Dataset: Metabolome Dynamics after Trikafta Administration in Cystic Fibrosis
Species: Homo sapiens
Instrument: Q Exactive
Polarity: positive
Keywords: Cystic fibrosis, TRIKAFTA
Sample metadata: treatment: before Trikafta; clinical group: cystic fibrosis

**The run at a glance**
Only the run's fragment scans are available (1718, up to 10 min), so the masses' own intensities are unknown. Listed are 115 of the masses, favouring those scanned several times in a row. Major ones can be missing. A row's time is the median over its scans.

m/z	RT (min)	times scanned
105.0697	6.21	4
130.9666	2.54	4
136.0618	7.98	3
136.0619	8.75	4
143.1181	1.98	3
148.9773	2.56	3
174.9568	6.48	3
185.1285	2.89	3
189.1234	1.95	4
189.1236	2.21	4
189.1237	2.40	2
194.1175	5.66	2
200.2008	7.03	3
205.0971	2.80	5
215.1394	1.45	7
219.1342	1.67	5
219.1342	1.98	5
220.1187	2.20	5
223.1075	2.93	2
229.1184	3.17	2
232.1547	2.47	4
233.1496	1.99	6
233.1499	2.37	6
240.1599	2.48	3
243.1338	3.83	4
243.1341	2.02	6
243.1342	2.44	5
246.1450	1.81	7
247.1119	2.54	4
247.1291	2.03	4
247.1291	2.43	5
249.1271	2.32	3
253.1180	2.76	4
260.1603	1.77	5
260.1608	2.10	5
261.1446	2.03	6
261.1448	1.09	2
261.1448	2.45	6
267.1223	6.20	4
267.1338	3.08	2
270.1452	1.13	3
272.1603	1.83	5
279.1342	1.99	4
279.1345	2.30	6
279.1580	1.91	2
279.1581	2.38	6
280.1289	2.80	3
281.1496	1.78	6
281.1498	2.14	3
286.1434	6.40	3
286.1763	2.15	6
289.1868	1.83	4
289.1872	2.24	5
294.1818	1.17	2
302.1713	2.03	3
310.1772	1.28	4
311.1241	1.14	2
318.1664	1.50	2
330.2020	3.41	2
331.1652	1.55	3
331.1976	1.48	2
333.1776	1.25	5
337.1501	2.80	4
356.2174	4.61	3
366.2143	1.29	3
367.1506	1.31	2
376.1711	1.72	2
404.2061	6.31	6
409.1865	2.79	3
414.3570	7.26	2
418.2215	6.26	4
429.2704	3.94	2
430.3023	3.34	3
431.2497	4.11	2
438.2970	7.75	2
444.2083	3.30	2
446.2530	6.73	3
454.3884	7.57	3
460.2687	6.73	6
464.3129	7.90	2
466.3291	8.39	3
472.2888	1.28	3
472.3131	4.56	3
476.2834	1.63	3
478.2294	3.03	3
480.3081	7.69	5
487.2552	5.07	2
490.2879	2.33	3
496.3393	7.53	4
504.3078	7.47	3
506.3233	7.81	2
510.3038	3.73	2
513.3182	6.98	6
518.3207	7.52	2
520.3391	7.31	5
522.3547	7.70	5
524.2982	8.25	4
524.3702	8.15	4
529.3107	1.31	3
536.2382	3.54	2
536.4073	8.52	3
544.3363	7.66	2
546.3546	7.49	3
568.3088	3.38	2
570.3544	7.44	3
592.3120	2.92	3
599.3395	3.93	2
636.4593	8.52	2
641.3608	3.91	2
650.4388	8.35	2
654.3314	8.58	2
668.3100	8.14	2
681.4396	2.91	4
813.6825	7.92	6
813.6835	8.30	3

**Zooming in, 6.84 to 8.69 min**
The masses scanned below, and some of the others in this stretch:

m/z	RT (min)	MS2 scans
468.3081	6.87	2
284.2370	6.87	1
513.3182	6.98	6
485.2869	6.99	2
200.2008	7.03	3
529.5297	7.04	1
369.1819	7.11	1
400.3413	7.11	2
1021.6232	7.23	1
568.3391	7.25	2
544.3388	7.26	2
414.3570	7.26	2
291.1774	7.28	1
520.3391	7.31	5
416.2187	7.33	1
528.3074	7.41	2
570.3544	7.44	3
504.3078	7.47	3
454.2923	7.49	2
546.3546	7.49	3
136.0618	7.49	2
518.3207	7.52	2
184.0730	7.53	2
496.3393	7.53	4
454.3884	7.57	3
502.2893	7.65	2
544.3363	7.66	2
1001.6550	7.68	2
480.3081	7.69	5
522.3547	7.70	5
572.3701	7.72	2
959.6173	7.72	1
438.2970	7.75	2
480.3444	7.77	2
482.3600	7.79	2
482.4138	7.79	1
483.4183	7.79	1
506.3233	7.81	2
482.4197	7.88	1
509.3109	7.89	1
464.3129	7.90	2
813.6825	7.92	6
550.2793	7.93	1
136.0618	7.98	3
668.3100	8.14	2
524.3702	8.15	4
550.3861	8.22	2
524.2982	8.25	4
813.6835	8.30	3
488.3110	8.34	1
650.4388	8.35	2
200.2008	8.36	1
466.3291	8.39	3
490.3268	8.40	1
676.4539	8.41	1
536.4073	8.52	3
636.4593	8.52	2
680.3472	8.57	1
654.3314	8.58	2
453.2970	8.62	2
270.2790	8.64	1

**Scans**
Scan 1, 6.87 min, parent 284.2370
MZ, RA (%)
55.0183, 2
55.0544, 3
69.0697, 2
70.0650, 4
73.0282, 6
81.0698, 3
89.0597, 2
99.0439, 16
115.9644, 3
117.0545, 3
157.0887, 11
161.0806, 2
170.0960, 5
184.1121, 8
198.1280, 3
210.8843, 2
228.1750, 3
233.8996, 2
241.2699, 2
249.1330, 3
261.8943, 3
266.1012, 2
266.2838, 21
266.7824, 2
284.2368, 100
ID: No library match. Formula: undetermined. Neutral losses: C4H8 to 228.1750. By mass alone: 170.0960 C12H12N+, 81.0698 C6H9+, 73.0282 C3H5O2+, 70.0650 C4H8N+, 69.0697 C5H9+, 55.0544 C4H7+, 55.0183 C3H3O+. Commonly read as 70.0650 (proline immonium), though other structures fit.

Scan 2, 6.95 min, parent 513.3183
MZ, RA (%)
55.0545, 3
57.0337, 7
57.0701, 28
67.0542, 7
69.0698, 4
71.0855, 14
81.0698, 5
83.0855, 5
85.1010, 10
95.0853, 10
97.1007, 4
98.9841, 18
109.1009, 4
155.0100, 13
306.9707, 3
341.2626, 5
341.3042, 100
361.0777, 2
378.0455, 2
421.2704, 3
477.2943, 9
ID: Probably LPG 18:0, C24H49O9P, as [M+H]+.
Assigned peaks: 57.0337: C3H5O+; 57.0701: C4H9+; 67.0542: C5H7+; 69.0698: C5H9+; 71.0855: C5H11+; 81.0698: C6H9+; 83.0855: C6H11+; 85.1010: C6H13+; 95.0853: C7H11+; 98.9841: H4O4P+; 155.0100: C3H8O5P+; 341.3042: C21H41O3+; 477.2943: C24H46O7P+ (loss of 2 H2O)

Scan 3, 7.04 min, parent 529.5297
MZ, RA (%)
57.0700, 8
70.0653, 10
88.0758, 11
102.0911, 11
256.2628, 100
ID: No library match. Ranked ion formulas (unconfirmed): C32H69N2O3+, score 0.86. Top candidate: [M+H]+ of C32H68N2O3. Under C32H69N2O3+: fragment formulas: 256.2628 C16H34NO+, 102.0911 C5H12NO+, 88.0758 C4H10NO+, 70.0653 C4H8N+, 57.0700 C4H9+.

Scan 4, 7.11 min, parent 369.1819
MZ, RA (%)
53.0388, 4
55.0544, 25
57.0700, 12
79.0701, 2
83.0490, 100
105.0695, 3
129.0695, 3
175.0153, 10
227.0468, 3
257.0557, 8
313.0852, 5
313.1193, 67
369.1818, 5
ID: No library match. Ranked ion formulas (unconfirmed): C19H30O5P+, score 0.68; C24H26NaO2+, score 0.15. Top candidate: [M+H]+ of C19H29O5P. Under C19H30O5P+: assigned ions: 313.1193 C15H22O5P+, 257.0557 C11H14O5P+, 175.0153 C6H8O4P+, 83.0490 C5H7O+, 57.0700 C4H9+, 55.0544 C4H7+. Neutral losses: C4H8 to 313.1193.

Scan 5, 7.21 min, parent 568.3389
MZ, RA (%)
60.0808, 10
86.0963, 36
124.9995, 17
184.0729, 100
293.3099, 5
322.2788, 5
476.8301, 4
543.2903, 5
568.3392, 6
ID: Tentatively the lipid LPC 22:6 (C30H50NO7P, [M+H]+).
Assigned peaks: 60.0808: C3H10N+; 86.0963: C5H12N+; 124.9995: C2H6O4P+; 184.0729: C5H15NO4P+; 568.3392: C30H51NO7P+ (precursor)

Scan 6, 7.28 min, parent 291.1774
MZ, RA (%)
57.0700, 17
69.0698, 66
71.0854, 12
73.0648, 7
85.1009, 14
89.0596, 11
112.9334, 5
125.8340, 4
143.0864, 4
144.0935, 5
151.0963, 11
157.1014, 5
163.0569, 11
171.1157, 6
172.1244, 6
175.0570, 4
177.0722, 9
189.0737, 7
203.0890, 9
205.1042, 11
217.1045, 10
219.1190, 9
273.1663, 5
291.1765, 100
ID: Tentative composition C18H27OS+. The call may need more than this one scan.
Assigned peaks: 57.0700: C4H9+; 69.0698: C5H9+; 71.0854: C5H11+; 73.0648: C4H9O+; 85.1009: C6H13+; 157.1014: C12H13+; 163.0569: C10H11S+; 171.1157: C13H15+; 175.0570: C11H11S+; 177.0722: C11H13S+; 189.0737: C12H13S+; 203.0890: C13H15S+ (loss of C5H12O); 205.1042: C13H17S+ (loss of C5H10O); 217.1045: C14H17S+ (loss of C4H10O); 219.1190: C14H19S+ (loss of C4H8O); 273.1663: C18H25S+ (loss of H2O); 291.1765: C18H27OS+ (precursor)

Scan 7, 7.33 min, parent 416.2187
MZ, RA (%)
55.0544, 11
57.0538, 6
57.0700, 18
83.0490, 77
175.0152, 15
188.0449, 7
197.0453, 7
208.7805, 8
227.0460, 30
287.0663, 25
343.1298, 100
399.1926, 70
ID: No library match. Ranked ion formulas (unconfirmed): C20H35NO6P+, score 0.54; C22H30N3O5+, score 0.35. Under C20H35NO6P+: assigned ions: 399.1926 C20H32O6P+, 343.1298 C16H24O6P+, 287.0663 C12H16O6P+, 227.0460 C10H12O4P+, 175.0152 C6H8O4P+, 83.0490 C5H7O+, 57.0700 C4H9+, 55.0544 C4H7+. Neutral losses: NH3 to 399.1926.

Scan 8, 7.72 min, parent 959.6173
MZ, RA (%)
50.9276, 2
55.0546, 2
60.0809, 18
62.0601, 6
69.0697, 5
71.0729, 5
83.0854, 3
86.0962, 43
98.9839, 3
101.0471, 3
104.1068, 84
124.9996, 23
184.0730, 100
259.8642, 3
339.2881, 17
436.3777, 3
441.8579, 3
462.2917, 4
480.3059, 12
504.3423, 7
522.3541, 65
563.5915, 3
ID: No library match. Formula: undetermined. By mass alone: 104.1068 C5H14NO+, 86.0962 C5H12N+, 62.0601 C2H8NO+, 60.0809 C3H10N+. Commonly read as 104.1068 (choline), though other structures fit.

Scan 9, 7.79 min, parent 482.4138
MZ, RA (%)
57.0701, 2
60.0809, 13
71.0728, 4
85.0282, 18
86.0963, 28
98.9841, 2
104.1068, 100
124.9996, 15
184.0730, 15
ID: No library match. Formula: undetermined. By mass alone: 104.1068 C5H14NO+, 86.0963 C5H12N+, 85.0282 C4H5O2+, 60.0809 C3H10N+. Commonly read as 104.1068 (choline), 85.0282 (the acylcarnitine marker), though other structures fit.

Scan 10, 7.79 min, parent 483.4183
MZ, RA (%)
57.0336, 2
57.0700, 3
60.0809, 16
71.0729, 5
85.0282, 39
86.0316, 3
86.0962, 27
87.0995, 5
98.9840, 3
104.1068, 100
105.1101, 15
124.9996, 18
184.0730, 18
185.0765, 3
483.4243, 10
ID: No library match. Formula: undetermined. By mass alone: 104.1068 C5H14NO+, 86.0962 C5H12N+, 85.0282 C4H5O2+, 60.0809 C3H10N+. Commonly read as 104.1068 (choline), 85.0282 (the acylcarnitine marker), though other structures fit.

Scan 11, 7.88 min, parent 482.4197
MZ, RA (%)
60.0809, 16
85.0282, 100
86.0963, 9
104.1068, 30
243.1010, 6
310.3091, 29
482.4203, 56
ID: Tentative composition C29H56NO4+. Class: Fatty Acyls. A better scan would help confirm this.
Assigned peaks: 60.0809: C3H10N+; 85.0282: C4H5O2+; 86.0963: C5H12N+; 104.1068: C5H14NO+; 310.3091: C20H40NO+; 482.4203: C29H56NO4+ (precursor)

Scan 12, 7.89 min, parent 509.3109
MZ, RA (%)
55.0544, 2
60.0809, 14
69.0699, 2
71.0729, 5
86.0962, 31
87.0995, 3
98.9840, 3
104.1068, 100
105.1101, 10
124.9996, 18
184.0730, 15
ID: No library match. Formula: undetermined. By mass alone: 104.1068 C5H14NO+, 86.0962 C5H12N+, 60.0809 C3H10N+. Commonly read as 104.1068 (choline), though other structures fit.

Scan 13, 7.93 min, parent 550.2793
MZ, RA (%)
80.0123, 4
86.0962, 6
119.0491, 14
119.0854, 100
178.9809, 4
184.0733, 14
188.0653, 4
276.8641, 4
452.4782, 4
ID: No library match. Formula: undetermined. By mass alone: 119.0854 C9H11+, 86.0962 C5H12N+.

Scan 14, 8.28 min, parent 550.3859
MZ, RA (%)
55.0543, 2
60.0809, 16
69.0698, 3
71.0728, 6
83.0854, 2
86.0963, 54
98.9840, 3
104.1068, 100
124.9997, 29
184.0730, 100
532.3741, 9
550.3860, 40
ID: Lipid: LPC 20:1 (C28H56NO7P, [M+H]+).
Assigned peaks: 60.0809: C3H10N+; 86.0963: C5H12N+; 104.1068: C5H14NO+; 124.9997: C2H6O4P+; 184.0730: C5H15NO4P+; 532.3741: C28H55NO6P+ (loss of H2O); 550.3860: C28H57NO7P+ (precursor)

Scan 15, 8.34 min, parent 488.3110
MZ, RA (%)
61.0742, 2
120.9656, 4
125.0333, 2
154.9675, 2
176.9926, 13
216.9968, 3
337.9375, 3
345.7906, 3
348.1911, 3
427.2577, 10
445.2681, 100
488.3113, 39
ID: Probably LPE O-18:1, C23H48NO6P, as [M+Na]+.
Assigned peaks: 176.9926: C3H7NaO5P+; 427.2577: C21H41NaO5P+ (loss of C2H7NO); 445.2681: C21H43NaO6P+ (loss of C2H5N); 488.3113: C23H48NNaO6P+ (precursor)

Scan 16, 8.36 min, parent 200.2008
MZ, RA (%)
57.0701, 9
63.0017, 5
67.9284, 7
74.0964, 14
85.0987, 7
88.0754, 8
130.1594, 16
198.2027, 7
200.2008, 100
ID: Likely formula C12H25NO ([M+H]+, ion C12H26NO+).
Assigned peaks: 57.0701: C4H9+; 74.0964: C4H12N+; 88.0754: C4H10NO+; 130.1594: C8H20N+ (loss of C4H6O); 200.2008: C12H26NO+ (precursor)
Candidates for C12H25NO [M+H]+, with the chance of each: N,N-dibutylbutanamide, CCCCN(CCCC)C(=O)CCC, p=0.17; not listed, p=0.83

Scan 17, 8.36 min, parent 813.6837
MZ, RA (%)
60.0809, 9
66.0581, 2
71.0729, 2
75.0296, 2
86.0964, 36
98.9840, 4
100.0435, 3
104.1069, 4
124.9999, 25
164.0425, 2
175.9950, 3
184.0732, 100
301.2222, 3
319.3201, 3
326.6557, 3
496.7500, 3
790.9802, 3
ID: SM 42:2;O2, C47H93N2O6P, [M+H]+; sphingomyelin by its class-specific fragments.
Assigned peaks: 60.0809: C3H10N+; 86.0964: C5H12N+; 104.1069: C5H14NO+; 124.9999: C2H6O4P+; 184.0732: C5H15NO4P+

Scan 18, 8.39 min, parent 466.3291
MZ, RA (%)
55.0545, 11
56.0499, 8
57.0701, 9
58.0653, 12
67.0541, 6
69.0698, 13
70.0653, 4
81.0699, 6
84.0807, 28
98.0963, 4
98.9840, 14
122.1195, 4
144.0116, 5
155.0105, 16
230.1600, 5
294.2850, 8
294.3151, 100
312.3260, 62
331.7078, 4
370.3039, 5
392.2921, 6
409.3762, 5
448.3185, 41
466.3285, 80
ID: Appears at about the same time as scan 15, and together they fit one molecule, C23H48NO6P, as [M+Na]+ there and [M+H]+ here. The ion is then C23H49NO6P+.
Assigned peaks: 55.0545: C4H7+; 56.0499: C3H6N+; 57.0701: C4H9+; 58.0653: C3H8N+; 67.0541: C5H7+; 69.0698: C5H9+; 70.0653: C4H8N+; 81.0699: C6H9+; 84.0807: C5H10N+; 98.0963: C6H12N+; 98.9840: H4O4P+; 155.0105: C3H8O5P+; 294.3151: C20H40N+; 312.3260: C20H42NO+; 392.2921: C20H43NO4P+ (loss of C3H6O2); 448.3185: C23H47NO5P+ (loss of H2O); 466.3285: C23H49NO6P+ (precursor)

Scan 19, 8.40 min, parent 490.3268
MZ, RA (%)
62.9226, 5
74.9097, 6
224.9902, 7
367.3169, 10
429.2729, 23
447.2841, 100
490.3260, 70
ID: Probably LPE O-18:0, C23H50NO6P, as [M+Na]+.
Assigned peaks: 367.3169: C21H44NaO3+; 429.2729: C21H43NaO5P+ (loss of C2H7NO); 447.2841: C21H45NaO6P+ (loss of C2H5N); 490.3260: C23H50NNaO6P+ (precursor)

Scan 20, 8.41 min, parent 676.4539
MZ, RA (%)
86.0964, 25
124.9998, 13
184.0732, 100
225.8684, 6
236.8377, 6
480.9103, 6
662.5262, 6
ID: Tentative composition C35H67NO9P+.
Assigned peaks: 86.0964: C5H12N+; 124.9998: C2H6O4P+; 184.0732: C5H15NO4P+

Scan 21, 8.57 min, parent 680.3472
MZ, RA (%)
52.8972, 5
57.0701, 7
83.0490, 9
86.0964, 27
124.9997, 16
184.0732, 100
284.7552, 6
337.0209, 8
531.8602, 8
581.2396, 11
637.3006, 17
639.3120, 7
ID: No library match. Formula: undetermined. By mass alone: 86.0964 C5H12N+, 57.0701 C4H9+.

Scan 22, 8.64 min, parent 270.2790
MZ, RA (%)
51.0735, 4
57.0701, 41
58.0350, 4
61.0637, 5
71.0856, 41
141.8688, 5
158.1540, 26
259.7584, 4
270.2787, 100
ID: Likely formula C17H35NO ([M+H]+, ion C17H36NO+).
Assigned peaks: 57.0701: C4H9+; 61.0637: C3H9O+; 71.0856: C5H11+; 158.1540: C9H20NO+; 270.2787: C17H36NO+ (precursor)
Candidates for C17H35NO [M+H]+, with the chance of each: N,N-bis(2-ethylhexyl)formamide, CCCCC(CC)CN(C=O)CC(CC)CCCC, p=0.28; N,N-dioctylformamide, CCCCCCCCN(C=O)CCCCCCCC, p=0.06; N-octylnonanamide, CCCCCCCCNC(=O)CCCCCCCC, p=0.04; not listed, p=0.62

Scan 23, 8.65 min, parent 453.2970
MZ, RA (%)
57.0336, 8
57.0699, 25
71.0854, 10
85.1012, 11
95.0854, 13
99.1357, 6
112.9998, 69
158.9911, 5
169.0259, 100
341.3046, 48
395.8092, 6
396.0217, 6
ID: Tentatively CCCCCCCCCCCCCCCCCC(=O)OCC(O)COP(=O)(O)OC or a related isomer (C22H45O7P, [M+H]+). Class: Glycerophospholipids.
Assigned peaks: 57.0336: C3H5O+; 57.0699: C4H9+; 71.0854: C5H11+; 85.1012: C6H13+; 95.0854: C7H11+; 112.9998: CH6O4P+; 169.0259: C4H10O5P+; 341.3046: C21H41O3+

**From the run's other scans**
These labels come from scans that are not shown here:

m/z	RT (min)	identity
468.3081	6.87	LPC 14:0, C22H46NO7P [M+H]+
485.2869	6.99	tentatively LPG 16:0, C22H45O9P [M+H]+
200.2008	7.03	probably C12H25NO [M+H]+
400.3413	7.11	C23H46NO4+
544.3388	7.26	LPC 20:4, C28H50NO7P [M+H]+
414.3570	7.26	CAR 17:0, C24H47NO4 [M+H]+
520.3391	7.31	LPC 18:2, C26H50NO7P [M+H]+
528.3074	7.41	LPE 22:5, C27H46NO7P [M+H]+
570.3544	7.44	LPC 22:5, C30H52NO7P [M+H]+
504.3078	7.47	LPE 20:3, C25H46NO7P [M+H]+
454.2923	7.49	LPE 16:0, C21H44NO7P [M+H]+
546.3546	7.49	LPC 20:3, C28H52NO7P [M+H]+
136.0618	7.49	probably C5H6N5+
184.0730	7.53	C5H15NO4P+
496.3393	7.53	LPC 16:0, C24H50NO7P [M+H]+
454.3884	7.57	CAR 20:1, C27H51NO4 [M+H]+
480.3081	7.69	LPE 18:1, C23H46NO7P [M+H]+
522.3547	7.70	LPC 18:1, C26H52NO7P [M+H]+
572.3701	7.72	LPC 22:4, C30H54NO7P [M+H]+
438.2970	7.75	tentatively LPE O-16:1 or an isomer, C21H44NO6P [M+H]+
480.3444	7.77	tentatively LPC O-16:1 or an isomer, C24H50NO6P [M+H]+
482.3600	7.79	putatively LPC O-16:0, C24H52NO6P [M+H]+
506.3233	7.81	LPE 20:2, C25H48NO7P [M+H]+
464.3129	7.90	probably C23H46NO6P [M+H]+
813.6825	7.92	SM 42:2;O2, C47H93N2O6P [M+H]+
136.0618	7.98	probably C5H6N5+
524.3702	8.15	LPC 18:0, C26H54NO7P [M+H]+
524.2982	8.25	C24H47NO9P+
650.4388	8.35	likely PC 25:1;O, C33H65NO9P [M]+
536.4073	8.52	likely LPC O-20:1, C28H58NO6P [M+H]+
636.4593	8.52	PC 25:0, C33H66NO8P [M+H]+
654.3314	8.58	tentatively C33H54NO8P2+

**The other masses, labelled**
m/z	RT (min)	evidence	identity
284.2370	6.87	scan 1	unknown
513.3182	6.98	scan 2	likely LPG 18:0, C24H49O9P [M+H]+
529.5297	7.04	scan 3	unknown
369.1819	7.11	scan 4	unknown
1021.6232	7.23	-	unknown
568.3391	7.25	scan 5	tentatively LPC 22:6, C30H50NO7P [M+H]+
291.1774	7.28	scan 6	tentatively C18H27OS+
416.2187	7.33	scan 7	unknown
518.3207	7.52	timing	probably [M+Na]+ of the molecule that gives 496.3393 (LPC 16:0)
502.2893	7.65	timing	probably [M+Na]+ of the molecule that gives 480.3081 (LPE 18:1)
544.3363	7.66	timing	probably [M+Na]+ of the molecule that gives 522.3547 (LPC 18:1)
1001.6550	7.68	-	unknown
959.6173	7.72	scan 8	unknown
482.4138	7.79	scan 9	unknown
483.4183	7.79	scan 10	unknown
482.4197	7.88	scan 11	tentatively C29H56NO4+
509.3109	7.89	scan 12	unknown
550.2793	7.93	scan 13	unknown
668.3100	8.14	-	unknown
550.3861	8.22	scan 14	LPC 20:1, C28H56NO7P [M+H]+
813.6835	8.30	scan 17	SM 42:2;O2, C47H93N2O6P [M+H]+
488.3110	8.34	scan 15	likely LPE O-18:1, C23H48NO6P [M+Na]+
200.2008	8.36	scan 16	probably C12H25NO [M+H]+
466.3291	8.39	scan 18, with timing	probably [M+H]+ of the molecule that gives 488.3110 (likely LPE O-18:1)
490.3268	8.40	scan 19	likely LPE O-18:0, C23H50NO6P [M+Na]+
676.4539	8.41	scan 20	tentatively C35H67NO9P+
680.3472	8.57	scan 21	unknown
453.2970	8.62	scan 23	tentatively CCCCCCCCCCCCCCCCCC(=O)OCC(O)COP(=O)(O)OC or an isomer, C22H45O7P [M+H]+
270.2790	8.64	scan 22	probably C17H35NO [M+H]+

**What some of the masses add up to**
- At 7.53 min, 2 masses probably come from one molecule, LPC 16:0 (C24H50NO7P): 496.3393 [M+H]+ and 518.3207 [M+Na]+.
- At 7.69 min, 2 masses probably come from one molecule, LPE 18:1 (C23H46NO7P): 480.3081 [M+H]+ and 502.2893 [M+Na]+.
- At 7.70 min, 2 masses probably come from one molecule, LPC 18:1 (C26H52NO7P): 522.3547 [M+H]+ and 544.3363 [M+Na]+.
- At 8.34 min, 2 masses probably come from one molecule, likely LPE O-18:1 (C23H48NO6P): 488.3110 [M+Na]+ and 466.3291 [M+H]+.